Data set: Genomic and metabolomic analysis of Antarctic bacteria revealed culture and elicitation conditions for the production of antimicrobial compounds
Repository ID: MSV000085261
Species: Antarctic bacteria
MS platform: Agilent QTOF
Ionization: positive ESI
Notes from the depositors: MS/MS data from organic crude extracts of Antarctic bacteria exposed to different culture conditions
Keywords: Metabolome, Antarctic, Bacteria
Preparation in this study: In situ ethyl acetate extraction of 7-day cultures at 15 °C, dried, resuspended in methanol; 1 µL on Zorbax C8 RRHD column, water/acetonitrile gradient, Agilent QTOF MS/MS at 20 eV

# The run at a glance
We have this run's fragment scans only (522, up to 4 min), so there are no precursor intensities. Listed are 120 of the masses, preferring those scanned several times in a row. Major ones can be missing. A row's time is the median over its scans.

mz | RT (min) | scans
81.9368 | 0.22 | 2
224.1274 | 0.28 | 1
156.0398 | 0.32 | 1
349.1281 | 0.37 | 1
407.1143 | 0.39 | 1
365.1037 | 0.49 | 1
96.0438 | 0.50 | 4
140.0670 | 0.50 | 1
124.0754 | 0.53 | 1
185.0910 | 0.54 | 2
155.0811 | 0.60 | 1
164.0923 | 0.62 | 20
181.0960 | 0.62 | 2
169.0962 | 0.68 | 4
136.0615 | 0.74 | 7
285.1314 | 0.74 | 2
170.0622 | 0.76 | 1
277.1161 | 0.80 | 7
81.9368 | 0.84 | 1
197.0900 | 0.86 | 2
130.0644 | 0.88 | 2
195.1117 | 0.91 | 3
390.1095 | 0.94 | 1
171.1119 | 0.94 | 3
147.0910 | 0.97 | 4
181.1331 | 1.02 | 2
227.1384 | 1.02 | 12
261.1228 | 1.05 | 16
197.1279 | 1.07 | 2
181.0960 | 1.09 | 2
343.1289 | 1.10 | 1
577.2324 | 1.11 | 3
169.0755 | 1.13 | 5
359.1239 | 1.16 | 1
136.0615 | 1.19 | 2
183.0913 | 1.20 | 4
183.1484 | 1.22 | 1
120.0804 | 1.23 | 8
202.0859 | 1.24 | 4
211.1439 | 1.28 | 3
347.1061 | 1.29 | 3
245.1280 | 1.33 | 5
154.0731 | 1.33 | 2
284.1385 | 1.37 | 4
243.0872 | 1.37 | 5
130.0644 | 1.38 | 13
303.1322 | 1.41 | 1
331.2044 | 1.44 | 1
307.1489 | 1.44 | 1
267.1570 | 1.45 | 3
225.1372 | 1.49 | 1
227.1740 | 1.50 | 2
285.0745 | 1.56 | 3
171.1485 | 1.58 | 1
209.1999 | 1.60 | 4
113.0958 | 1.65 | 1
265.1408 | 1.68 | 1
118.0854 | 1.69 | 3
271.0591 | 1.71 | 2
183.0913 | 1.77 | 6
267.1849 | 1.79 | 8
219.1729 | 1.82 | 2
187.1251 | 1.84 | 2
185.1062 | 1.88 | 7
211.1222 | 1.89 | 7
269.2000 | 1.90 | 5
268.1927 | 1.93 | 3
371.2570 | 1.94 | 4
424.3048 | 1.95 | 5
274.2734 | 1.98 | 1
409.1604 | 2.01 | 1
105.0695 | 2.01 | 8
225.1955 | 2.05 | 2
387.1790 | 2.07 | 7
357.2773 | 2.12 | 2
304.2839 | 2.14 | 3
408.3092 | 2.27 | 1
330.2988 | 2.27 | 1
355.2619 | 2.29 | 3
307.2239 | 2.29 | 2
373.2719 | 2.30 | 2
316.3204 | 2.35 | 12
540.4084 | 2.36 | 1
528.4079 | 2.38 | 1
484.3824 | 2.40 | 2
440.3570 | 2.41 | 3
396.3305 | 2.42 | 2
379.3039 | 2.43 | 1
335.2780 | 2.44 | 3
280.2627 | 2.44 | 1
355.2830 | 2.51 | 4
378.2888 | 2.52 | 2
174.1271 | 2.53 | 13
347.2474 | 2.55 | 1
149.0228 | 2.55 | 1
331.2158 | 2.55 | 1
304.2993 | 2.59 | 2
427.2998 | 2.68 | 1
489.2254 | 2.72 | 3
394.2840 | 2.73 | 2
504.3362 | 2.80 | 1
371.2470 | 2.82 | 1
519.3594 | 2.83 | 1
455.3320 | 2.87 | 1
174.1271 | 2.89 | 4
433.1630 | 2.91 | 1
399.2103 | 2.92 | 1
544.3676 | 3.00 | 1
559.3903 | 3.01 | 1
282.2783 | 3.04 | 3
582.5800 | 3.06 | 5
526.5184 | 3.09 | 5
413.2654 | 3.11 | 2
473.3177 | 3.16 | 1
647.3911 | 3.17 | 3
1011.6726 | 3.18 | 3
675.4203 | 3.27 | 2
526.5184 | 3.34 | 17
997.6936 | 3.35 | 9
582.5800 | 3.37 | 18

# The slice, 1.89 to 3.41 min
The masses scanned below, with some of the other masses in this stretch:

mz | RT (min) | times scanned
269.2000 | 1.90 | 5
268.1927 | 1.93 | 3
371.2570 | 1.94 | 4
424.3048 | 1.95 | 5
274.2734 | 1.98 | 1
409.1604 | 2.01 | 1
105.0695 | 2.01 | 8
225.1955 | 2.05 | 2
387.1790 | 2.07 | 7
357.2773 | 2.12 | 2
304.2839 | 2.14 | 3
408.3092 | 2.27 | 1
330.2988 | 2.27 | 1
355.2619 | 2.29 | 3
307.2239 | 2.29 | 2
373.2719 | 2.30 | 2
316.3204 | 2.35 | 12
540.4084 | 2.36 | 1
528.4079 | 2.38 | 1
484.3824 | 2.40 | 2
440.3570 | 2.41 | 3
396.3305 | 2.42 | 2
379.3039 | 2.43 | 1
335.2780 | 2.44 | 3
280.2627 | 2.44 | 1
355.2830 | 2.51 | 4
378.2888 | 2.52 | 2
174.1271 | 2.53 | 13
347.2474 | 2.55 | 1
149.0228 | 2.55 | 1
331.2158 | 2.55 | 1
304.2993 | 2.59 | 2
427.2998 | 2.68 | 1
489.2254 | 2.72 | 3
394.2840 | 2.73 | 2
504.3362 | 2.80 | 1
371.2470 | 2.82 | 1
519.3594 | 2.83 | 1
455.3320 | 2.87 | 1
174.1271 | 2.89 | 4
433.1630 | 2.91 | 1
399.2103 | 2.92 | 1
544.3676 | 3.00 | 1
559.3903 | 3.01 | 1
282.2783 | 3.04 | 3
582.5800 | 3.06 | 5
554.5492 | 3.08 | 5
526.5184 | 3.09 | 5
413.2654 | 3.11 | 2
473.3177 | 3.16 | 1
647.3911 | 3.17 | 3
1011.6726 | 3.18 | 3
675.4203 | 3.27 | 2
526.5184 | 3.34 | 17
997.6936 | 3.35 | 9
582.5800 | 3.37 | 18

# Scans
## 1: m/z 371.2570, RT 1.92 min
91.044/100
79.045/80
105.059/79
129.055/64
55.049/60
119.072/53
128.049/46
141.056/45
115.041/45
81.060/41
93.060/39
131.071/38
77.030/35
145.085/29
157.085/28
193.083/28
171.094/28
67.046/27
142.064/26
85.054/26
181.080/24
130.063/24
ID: Ion formula probably C24H35O3+. A better scan would help confirm this. Much of the strong signal is not assigned to this ion.

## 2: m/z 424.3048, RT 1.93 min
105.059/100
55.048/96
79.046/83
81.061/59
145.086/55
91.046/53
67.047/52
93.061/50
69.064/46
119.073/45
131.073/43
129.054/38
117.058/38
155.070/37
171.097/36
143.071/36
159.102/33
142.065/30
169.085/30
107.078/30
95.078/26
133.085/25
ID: Ion formula C24H42NO5+; adduct and structure open. A better scan would help confirm this. Much of the strong signal is not assigned to this ion.

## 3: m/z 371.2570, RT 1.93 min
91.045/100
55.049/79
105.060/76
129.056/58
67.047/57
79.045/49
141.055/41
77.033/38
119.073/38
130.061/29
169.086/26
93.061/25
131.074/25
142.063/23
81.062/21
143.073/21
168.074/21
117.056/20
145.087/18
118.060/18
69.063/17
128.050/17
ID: Ion formula probably C24H35O3+. A better scan would help confirm this. Much of the strong signal is not assigned to this ion.

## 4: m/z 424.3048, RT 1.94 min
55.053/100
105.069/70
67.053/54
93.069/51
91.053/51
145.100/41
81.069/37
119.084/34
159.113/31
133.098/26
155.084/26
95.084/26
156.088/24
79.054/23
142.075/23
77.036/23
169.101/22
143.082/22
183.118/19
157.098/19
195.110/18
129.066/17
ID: Ion formula C24H42NO5+; adduct and structure open.
Peak formulas, by exact mass:
  55.053 C4H7+
  67.053 C5H7+
  79.054 C6H7+
  81.069 C6H9+
  91.053 C7H7+
  93.069 C7H9+
  95.084 C7H11+
  105.069 C8H9+
  119.084 C9H11+
  145.100 C11H13+
  155.084 C12H11+
  169.101 C13H13+
  183.118 C14H15+

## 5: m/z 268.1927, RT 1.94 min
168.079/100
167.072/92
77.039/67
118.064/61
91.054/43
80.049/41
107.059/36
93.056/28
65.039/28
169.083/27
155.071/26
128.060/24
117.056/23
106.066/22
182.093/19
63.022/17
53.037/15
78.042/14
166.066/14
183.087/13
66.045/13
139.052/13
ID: By mass alone: 91.054 C7H7+, 77.039 C6H5+, 65.039 C5H5+.

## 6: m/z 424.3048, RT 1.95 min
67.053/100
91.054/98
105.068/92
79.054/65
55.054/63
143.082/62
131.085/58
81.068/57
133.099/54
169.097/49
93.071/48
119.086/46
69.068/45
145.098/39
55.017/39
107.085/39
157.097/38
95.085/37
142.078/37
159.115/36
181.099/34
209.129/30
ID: Ion formula C24H42NO5+; adduct and structure open.
Peak formulas, by exact mass:
  55.017 C3H3O+
  55.054 C4H7+
  67.053 C5H7+
  79.054 C6H7+
  81.068 C6H9+
  91.054 C7H7+
  93.071 C7H9+
  95.085 C7H11+
  105.068 C8H9+
  107.085 C8H11+
  119.086 C9H11+
  131.085 C10H11+
  159.115 C12H15+

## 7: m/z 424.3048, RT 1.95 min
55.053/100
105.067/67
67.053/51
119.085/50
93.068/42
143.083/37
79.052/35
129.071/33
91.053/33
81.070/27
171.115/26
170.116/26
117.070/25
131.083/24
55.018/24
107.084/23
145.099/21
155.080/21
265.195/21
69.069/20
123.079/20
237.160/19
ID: Ion formula C24H42NO5+; adduct and structure open.
Peak formulas, by exact mass:
  55.018 C3H3O+
  55.053 C4H7+
  67.053 C5H7+
  69.069 C5H9+
  81.070 C6H9+
  91.053 C7H7+
  107.084 C8H11+
  117.070 C9H9+
  119.085 C9H11+
  123.079 C8H11O+
  129.071 C10H9+
  170.116 C9H16NO2+
  171.115 C13H15+

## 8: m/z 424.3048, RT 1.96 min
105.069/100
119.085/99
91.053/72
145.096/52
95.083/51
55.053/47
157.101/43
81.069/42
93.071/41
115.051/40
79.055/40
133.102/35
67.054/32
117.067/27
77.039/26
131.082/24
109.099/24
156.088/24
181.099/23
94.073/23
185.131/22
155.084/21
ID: Ion formula C24H42NO5+; adduct and structure open.
Peak formulas, by exact mass:
  55.053 C4H7+
  67.054 C5H7+
  77.039 C6H5+
  79.055 C6H7+
  81.069 C6H9+
  91.053 C7H7+
  93.071 C7H9+
  105.069 C8H9+
  119.085 C9H11+
  133.102 C10H13+
  155.084 C12H11+
  157.101 C12H13+
  185.131 C14H17+

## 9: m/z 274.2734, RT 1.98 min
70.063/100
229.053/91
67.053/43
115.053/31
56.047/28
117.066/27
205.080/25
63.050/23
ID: Ion formula probably C16H36NO2+. Much of the strong signal is not assigned to this ion.

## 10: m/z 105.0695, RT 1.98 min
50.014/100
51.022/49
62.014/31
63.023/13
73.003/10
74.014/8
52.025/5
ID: Ion formula C8H9+; adduct and structure open.
Peak formulas, by exact mass:
  51.022 C4H3+ (loss of C4H6)
  63.023 C5H3+ (loss of C3H6)

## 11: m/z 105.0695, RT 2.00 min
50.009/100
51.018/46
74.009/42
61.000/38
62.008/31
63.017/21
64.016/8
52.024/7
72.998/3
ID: Ion formula C8H9+; adduct and structure open. Much of the strong signal is not assigned to this ion.

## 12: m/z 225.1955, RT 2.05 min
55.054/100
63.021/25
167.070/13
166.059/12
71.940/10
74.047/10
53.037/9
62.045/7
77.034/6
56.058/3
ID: Ion C13H25N2O+, likely [M+H]+ of C13H24N2O; structure open.
Chance of each structure for C13H24N2O [M+H]+:
  Dicyclohexylurea, O=C(NC1CCCCC1)NC1CCCCC1: 0.15
  something else: 0.85
Peak formulas, by exact mass:
  53.037 C4H5+ (loss of C9H20N2O)
  55.054 C4H7+ (loss of C9H18N2O)
  63.021 C5H3+

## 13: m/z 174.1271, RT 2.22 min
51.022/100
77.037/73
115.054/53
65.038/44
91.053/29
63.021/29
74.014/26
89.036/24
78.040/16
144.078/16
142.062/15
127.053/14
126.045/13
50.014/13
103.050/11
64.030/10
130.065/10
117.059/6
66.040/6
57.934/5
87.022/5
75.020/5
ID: Ion formula C12H16N+; adduct and structure open.
Peak formulas, by exact mass:
  51.022 C4H3+ (loss of C8H13N)
  63.021 C5H3+ (loss of C7H13N)
  65.038 C5H5+ (loss of C7H11N)
  77.037 C6H5+ (loss of C6H11N)
  91.053 C7H7+ (loss of C5H9N)
  115.054 C9H7+ (loss of C3H9N)
  130.065 C9H8N+ (loss of C3H8)

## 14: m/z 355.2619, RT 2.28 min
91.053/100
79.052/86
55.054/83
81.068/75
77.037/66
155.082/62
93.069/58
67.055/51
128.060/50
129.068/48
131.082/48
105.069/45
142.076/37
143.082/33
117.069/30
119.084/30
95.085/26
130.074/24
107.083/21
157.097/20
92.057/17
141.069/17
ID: Ion formula C24H35O2+; adduct and structure open. This ion alone may not settle the call.
Peak formulas, by exact mass:
  55.054 C4H7+
  67.055 C5H7+
  77.037 C6H5+
  79.052 C6H7+
  81.068 C6H9+
  91.053 C7H7+
  93.069 C7H9+
  95.085 C7H11+
  105.069 C8H9+
  117.069 C9H9+
  119.084 C9H11+
  141.069 C11H9+

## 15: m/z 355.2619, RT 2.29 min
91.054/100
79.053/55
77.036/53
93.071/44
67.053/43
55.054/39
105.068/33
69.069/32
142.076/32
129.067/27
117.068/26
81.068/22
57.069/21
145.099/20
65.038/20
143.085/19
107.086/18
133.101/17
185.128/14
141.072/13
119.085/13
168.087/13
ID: Ion formula C24H35O2+; adduct and structure open. This ion alone may not settle the call.
Peak formulas, by exact mass:
  55.054 C4H7+
  57.069 C4H9+
  65.038 C5H5+
  67.053 C5H7+
  69.069 C5H9+
  79.053 C6H7+
  91.054 C7H7+
  93.071 C7H9+
  105.068 C8H9+
  107.086 C8H11+
  117.068 C9H9+
  119.085 C9H11+
  133.101 C10H13+
  143.085 C11H11+
  145.099 C11H13+

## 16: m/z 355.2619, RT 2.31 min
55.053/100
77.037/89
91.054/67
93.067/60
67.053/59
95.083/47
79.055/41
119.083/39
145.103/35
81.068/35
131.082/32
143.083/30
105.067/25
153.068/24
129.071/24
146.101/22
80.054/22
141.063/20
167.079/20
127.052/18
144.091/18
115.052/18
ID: Ion formula C24H35O2+; adduct and structure open. This ion alone may not settle the call.
Peak formulas, by exact mass:
  55.053 C4H7+
  67.053 C5H7+
  77.037 C6H5+
  79.055 C6H7+
  81.068 C6H9+
  91.054 C7H7+
  129.071 C10H9+
  153.068 C12H9+

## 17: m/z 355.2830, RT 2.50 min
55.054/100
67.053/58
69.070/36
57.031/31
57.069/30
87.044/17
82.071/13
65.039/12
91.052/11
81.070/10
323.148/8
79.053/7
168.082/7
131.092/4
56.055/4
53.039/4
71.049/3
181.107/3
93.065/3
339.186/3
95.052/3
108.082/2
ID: Ion formula C21H39O4+; adduct and structure open.
Peak formulas, by exact mass:
  55.054 C4H7+
  57.069 C4H9+
  65.039 C5H5+
  67.053 C5H7+
  69.070 C5H9+
  79.053 C6H7+
  81.070 C6H9+
  87.044 C4H7O2+
  91.052 C7H7+

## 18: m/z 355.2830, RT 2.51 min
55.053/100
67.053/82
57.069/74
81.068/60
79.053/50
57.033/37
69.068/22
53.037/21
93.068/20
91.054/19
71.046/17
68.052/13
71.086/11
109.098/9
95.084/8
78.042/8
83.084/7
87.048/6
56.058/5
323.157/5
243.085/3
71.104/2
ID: Ion formula C21H39O4+; adduct and structure open.
Peak formulas, by exact mass:
  53.037 C4H5+
  55.053 C4H7+
  57.033 C3H5O+
  57.069 C4H9+
  67.053 C5H7+
  69.068 C5H9+
  71.086 C5H11+
  79.053 C6H7+
  81.068 C6H9+
  83.084 C6H11+
  91.054 C7H7+
  93.068 C7H9+
  95.084 C7H11+

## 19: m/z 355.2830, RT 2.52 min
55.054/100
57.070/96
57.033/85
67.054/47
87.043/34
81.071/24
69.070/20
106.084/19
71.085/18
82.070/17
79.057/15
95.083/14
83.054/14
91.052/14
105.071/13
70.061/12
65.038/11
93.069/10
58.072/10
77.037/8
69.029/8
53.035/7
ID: Ion formula C21H39O4+; adduct and structure open.
Peak formulas, by exact mass:
  55.054 C4H7+
  57.033 C3H5O+
  57.070 C4H9+
  65.038 C5H5+
  67.054 C5H7+
  69.070 C5H9+
  71.085 C5H11+
  81.071 C6H9+
  87.043 C4H7O2+
  93.069 C7H9+
  105.071 C8H9+

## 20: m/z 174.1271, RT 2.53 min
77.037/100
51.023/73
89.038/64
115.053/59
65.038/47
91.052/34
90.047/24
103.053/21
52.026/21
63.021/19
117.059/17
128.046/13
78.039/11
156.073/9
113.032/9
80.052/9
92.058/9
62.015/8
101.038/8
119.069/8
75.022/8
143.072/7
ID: Ion formula C12H16N+; adduct and structure open.
Peak formulas, by exact mass:
  51.023 C4H3+ (loss of C8H13N)
  63.021 C5H3+ (loss of C7H13N)
  65.038 C5H5+ (loss of C7H11N)
  77.037 C6H5+ (loss of C6H11N)
  89.038 C7H5+ (loss of C5H11N)
  101.038 C8H5+ (loss of C4H11N)
  103.053 C8H7+ (loss of C4H9N)
  115.053 C9H7+ (loss of C3H9N)

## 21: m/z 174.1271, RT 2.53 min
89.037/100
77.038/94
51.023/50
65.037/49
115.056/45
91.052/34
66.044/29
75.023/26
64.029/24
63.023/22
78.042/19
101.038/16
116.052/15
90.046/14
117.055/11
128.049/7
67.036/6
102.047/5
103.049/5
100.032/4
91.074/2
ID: Ion formula C12H16N+; adduct and structure open.
Peak formulas, by exact mass:
  51.023 C4H3+ (loss of C8H13N)
  63.023 C5H3+ (loss of C7H13N)
  65.037 C5H5+ (loss of C7H11N)
  77.038 C6H5+ (loss of C6H11N)
  89.037 C7H5+ (loss of C5H11N)
  101.038 C8H5+ (loss of C4H11N)

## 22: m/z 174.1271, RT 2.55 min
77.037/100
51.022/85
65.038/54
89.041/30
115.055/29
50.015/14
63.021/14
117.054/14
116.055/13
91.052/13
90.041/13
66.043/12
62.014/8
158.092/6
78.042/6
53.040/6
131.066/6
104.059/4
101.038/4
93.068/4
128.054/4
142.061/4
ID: Ion formula C12H16N+; adduct and structure open.
Peak formulas, by exact mass:
  51.022 C4H3+ (loss of C8H13N)
  53.040 C4H5+ (loss of C8H11N)
  63.021 C5H3+ (loss of C7H13N)
  65.038 C5H5+ (loss of C7H11N)
  77.037 C6H5+ (loss of C6H11N)
  101.038 C8H5+ (loss of C4H11N)
  115.055 C9H7+ (loss of C3H9N)

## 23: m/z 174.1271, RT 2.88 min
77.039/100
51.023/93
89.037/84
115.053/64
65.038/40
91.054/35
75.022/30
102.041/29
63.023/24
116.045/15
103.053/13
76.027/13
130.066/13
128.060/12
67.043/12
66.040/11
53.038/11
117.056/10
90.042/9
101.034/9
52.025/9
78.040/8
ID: [M+H]+ of C12H15N; best candidate, uncertain: 2,2,4-Trimethyl-1,2-dihydroquinoline, CC1=CC(C)(C)Nc2ccccc21.
Chance of each structure for C12H15N [M+H]+:
  2,2,4-Trimethyl-1,2-dihydroquinoline, CC1=CC(C)(C)Nc2ccccc21: 0.56
  something else: 0.44
Peak formulas, by exact mass:
  51.023 C4H3+ (loss of C8H13N)
  53.038 C4H5+ (loss of C8H11N)
  63.023 C5H3+ (loss of C7H13N)
  65.038 C5H5+ (loss of C7H11N)
  77.039 C6H5+ (loss of C6H11N)
  89.037 C7H5+ (loss of C5H11N)
  91.054 C7H7+ (loss of C5H9N)
  103.053 C8H7+ (loss of C4H9N)
  115.053 C9H7+ (loss of C3H9N)
  130.066 C9H8N+ (loss of C3H8)

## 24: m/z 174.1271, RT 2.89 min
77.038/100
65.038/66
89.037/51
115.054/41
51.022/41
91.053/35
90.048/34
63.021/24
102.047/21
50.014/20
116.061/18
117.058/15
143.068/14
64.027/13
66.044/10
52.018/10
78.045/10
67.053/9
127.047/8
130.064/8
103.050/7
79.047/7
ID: Level 3: C12H15N | [M+H]+ | 2,2,4-Trimethyl-1,2-dihydroquinoline or isomer | CC1=CC(C)(C)Nc2ccccc21.
Peak formulas, by exact mass:
  51.022 C4H3+ (loss of C8H13N)
  63.021 C5H3+ (loss of C7H13N)
  65.038 C5H5+ (loss of C7H11N)
  77.038 C6H5+ (loss of C6H11N)
  89.037 C7H5+ (loss of C5H11N)
  91.053 C7H7+ (loss of C5H9N)
  115.054 C9H7+ (loss of C3H9N)
  130.064 C9H8N+ (loss of C3H8)

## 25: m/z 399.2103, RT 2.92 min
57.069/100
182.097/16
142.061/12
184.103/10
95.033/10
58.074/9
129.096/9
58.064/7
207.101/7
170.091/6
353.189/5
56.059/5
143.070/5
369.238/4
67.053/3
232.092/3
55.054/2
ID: By mass alone: 95.033 C3H3N4+, 58.064 C3H8N+, 57.069 C4H9+.

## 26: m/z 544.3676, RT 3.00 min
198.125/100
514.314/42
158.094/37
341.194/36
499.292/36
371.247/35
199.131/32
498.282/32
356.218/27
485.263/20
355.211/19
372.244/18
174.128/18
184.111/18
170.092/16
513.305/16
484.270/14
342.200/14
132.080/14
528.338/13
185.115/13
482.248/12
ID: Ion formula probably C38H46N3+. A better scan would help confirm this. Much of the strong signal is not assigned to this ion.

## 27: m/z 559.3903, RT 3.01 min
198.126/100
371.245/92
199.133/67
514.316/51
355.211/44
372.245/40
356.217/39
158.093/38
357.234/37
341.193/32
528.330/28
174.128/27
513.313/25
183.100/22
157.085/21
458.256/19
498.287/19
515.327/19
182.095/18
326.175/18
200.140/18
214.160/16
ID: By mass alone: 174.128 C12H16N+.

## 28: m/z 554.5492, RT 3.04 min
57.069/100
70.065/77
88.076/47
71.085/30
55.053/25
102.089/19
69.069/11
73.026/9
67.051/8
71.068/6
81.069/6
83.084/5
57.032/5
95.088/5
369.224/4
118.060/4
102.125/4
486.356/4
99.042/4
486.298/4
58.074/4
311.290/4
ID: Ion formula probably C35H72NO3+.
Peak formulas, by exact mass:
  55.053 C4H7+
  57.032 C3H5O+
  57.069 C4H9+
  69.069 C5H9+
  71.085 C5H11+
  81.069 C6H9+
  83.084 C6H11+

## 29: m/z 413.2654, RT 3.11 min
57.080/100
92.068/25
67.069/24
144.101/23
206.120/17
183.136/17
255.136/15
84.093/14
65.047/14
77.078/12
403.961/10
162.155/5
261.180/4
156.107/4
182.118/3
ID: Ion formula probably C24H38NaO4+. A better scan would help confirm this. Much of the strong signal is not assigned to this ion.

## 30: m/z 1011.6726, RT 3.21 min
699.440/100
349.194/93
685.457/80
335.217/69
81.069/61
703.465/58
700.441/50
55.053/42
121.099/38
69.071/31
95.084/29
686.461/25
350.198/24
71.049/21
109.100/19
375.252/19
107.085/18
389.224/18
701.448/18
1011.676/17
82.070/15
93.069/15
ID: Ion formula probably C57H96NaO13+.
Peak formulas, by exact mass:
  55.053 C4H7+
  71.049 C4H7O+
  81.069 C6H9+
  107.085 C8H11+
  335.217 C18H32NaO4+
  1011.676 C57H96NaO13+ precursor

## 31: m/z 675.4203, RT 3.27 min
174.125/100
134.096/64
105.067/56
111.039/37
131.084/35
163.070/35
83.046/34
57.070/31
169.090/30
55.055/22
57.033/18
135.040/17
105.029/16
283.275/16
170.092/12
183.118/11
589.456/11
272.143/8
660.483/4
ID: By mass alone: 134.096 C9H12N+, 57.070 C4H9+, 57.033 C3H5O+, 55.055 C4H7+.

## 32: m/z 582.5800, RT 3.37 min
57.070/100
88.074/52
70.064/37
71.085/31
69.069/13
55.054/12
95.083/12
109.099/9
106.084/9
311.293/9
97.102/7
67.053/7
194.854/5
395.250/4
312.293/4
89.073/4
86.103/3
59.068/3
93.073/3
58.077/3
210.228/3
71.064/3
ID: Candidate ion formulas, none certain: C37H76NO3+ 0.81. If right, neutral C37H75NO3, [M+H]+. If C37H76NO3+: peaks explained: 311.293 C20H39O2+, 109.099 C8H13+, 97.102 C7H13+, 88.074 C4H10NO+, 71.085 C5H11+, 70.064 C4H8N+, 69.069 C5H9+, 67.053 C5H7+, 57.070 C4H9+, 55.054 C4H7+.

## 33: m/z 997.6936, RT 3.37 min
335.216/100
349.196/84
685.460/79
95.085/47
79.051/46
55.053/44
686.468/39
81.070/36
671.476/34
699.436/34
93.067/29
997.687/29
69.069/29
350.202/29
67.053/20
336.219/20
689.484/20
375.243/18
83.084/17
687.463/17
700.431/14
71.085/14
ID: Ion formula probably C57H98NaO12+. A better scan would help confirm this.
Peak formulas, by exact mass:
  55.053 C4H7+
  67.053 C5H7+
  69.069 C5H9+
  71.085 C5H11+
  81.070 C6H9+
  83.084 C6H11+
  95.085 C7H11+
  335.216 C18H32NaO4+
  671.476 C37H67O10+
  997.687 C57H98NaO12+ precursor

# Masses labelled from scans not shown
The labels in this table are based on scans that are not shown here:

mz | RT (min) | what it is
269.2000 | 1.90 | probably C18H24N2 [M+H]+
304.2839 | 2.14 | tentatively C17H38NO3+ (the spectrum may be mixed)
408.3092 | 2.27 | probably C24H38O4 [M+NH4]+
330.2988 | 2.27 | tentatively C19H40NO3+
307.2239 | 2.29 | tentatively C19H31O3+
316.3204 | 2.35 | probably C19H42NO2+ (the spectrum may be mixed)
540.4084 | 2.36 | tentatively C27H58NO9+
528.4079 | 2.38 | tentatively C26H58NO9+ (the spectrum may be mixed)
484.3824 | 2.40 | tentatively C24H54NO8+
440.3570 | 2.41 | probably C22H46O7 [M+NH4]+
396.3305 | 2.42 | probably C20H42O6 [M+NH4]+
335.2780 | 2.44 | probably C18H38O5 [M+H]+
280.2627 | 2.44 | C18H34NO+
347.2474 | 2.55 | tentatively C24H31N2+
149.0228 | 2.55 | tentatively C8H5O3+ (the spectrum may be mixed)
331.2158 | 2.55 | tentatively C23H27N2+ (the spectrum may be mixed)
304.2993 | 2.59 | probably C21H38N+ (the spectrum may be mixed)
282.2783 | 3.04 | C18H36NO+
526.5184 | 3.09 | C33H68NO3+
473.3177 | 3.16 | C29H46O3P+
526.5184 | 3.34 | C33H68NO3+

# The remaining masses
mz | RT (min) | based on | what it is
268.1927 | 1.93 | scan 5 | not assigned
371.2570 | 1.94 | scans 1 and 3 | tentatively C24H35O3+ (the spectrum may be mixed)
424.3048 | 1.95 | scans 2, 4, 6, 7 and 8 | probably C24H42NO5+ (the spectrum may be mixed)
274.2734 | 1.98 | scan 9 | tentatively C16H36NO2+ (the spectrum may be mixed)
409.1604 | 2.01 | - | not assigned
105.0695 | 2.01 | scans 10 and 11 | C8H9+
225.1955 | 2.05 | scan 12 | probably C13H24N2O [M+H]+
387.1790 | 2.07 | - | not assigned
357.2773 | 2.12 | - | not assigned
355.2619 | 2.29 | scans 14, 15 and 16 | probably C24H35O2+
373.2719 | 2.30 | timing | probably [M+H-H2O]+ of the molecule that gives 408.3092 (C24H38O4)
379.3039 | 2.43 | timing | probably [M+H]+ of the molecule that gives 396.3305 (C20H42O6)
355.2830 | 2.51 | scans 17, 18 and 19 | C21H39O4+
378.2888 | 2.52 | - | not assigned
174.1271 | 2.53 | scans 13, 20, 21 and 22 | C12H16N+
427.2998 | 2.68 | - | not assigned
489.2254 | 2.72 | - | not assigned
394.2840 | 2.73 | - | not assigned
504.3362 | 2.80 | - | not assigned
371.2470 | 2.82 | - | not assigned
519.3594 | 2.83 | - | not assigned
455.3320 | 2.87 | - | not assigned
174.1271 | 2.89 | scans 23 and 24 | tentatively 2,2,4-Trimethyl-1,2-dihydroquinoline, C12H15N [M+H]+, usually a lab contaminant
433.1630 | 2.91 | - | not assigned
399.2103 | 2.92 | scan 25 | not assigned
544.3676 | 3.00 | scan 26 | tentatively C38H46N3+ (the spectrum may be mixed)
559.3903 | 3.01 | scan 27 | not assigned
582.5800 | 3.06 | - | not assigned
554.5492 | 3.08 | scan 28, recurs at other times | tentatively C35H72NO3+ (perhaps background, or a peak's tail)
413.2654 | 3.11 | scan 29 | tentatively C24H38NaO4+ (the spectrum may be mixed)
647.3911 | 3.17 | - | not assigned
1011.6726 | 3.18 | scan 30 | tentatively C57H96NaO13+
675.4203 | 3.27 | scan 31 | not assigned
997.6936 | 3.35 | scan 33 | tentatively C57H98NaO12+
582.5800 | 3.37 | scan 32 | not assigned

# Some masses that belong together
- At 2.27 min, 2 masses probably come from one molecule, C24H38O4: 408.3092 [M+NH4]+ and 373.2719 [M+H-H2O]+.
- At 2.42 min, 2 masses probably come from one molecule, C20H42O6: 396.3305 [M+NH4]+ and 379.3039 [M+H]+.